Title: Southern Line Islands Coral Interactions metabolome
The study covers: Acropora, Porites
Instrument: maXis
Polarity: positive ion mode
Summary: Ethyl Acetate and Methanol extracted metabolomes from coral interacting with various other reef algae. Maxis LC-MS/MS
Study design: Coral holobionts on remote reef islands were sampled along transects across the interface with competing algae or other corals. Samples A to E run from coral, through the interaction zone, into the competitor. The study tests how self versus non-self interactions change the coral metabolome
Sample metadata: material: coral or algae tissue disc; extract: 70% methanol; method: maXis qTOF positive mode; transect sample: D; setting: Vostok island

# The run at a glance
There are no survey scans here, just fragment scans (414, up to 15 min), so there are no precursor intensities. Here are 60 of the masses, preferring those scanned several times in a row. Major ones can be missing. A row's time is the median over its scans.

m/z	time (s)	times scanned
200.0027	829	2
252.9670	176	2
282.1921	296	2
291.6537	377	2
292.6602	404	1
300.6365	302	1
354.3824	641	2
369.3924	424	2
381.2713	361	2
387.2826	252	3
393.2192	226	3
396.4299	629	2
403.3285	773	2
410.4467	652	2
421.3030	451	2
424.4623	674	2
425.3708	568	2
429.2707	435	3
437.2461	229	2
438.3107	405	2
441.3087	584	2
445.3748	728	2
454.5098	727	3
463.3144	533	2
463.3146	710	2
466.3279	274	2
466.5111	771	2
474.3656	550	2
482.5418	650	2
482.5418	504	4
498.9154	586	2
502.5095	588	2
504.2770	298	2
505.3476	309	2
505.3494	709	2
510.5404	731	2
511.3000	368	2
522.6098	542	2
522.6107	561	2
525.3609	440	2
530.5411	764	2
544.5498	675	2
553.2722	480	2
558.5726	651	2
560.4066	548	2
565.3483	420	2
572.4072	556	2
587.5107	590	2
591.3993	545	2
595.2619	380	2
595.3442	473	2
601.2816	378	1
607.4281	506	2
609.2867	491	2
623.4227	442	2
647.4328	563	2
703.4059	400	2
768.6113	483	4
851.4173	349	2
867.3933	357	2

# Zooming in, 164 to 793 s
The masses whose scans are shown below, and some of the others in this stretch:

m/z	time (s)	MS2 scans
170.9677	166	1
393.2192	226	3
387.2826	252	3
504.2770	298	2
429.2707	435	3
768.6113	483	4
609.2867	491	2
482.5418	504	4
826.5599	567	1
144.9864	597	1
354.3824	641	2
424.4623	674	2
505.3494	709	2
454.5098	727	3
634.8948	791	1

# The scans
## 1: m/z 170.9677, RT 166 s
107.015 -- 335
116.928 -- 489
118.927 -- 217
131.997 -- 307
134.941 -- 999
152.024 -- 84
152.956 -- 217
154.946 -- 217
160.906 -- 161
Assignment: Ion formula probably C3H8BrO3+. Another ion of the same compound would help confirm this. Some main peaks are unassigned, so the spectrum may be mixed.

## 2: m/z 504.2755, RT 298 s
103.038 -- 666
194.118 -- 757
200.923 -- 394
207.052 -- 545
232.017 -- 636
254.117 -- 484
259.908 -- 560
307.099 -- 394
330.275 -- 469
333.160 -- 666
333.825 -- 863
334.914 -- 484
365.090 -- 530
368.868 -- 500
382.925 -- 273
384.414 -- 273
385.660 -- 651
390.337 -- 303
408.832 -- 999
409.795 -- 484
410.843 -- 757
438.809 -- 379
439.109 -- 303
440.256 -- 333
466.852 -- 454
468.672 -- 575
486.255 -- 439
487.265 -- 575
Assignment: Ion formula probably C26H43KNO6+. Another ion of the same compound would help confirm this. Some main peaks are unassigned, so the spectrum may be mixed.

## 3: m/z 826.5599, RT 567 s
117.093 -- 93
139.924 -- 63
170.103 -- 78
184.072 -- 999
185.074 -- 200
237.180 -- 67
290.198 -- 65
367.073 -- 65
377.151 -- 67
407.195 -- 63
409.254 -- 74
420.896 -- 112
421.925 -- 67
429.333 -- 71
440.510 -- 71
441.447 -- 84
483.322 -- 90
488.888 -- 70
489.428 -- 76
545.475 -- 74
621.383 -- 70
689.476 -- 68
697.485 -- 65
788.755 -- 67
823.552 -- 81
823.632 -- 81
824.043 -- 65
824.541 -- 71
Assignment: Ion formula probably C45H81NO10P+. Confidence 0.56.
Annotated peaks:
  184.072 C5H15NO4P+
  290.198 C14H28NO5+
  441.447 C32H57+
  621.383 C31H58O10P+

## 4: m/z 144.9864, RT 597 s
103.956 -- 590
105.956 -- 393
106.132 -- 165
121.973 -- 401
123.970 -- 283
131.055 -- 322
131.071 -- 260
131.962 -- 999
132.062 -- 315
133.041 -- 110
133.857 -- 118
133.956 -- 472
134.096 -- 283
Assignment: Likely inorganic or metal-containing ion. A better scan would help confirm this. Confidence 0.56.

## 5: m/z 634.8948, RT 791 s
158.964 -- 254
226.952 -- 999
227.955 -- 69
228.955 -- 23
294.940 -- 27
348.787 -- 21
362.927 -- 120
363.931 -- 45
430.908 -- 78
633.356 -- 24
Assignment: Likely inorganic or metal-containing ion. Confidence 0.80.

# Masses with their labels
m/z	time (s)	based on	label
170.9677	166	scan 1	tentatively C3H8BrO3+ (the spectrum may be mixed)
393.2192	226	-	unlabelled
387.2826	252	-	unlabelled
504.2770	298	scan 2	tentatively C26H43KNO6+ (the spectrum may be mixed)
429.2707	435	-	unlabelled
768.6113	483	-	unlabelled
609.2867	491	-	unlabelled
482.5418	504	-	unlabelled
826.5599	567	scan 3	tentatively C45H81NO10P+
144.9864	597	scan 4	probably an inorganic or metal-containing ion
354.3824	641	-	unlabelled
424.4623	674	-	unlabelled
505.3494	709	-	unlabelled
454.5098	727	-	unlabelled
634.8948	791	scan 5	probably an inorganic or metal-containing ion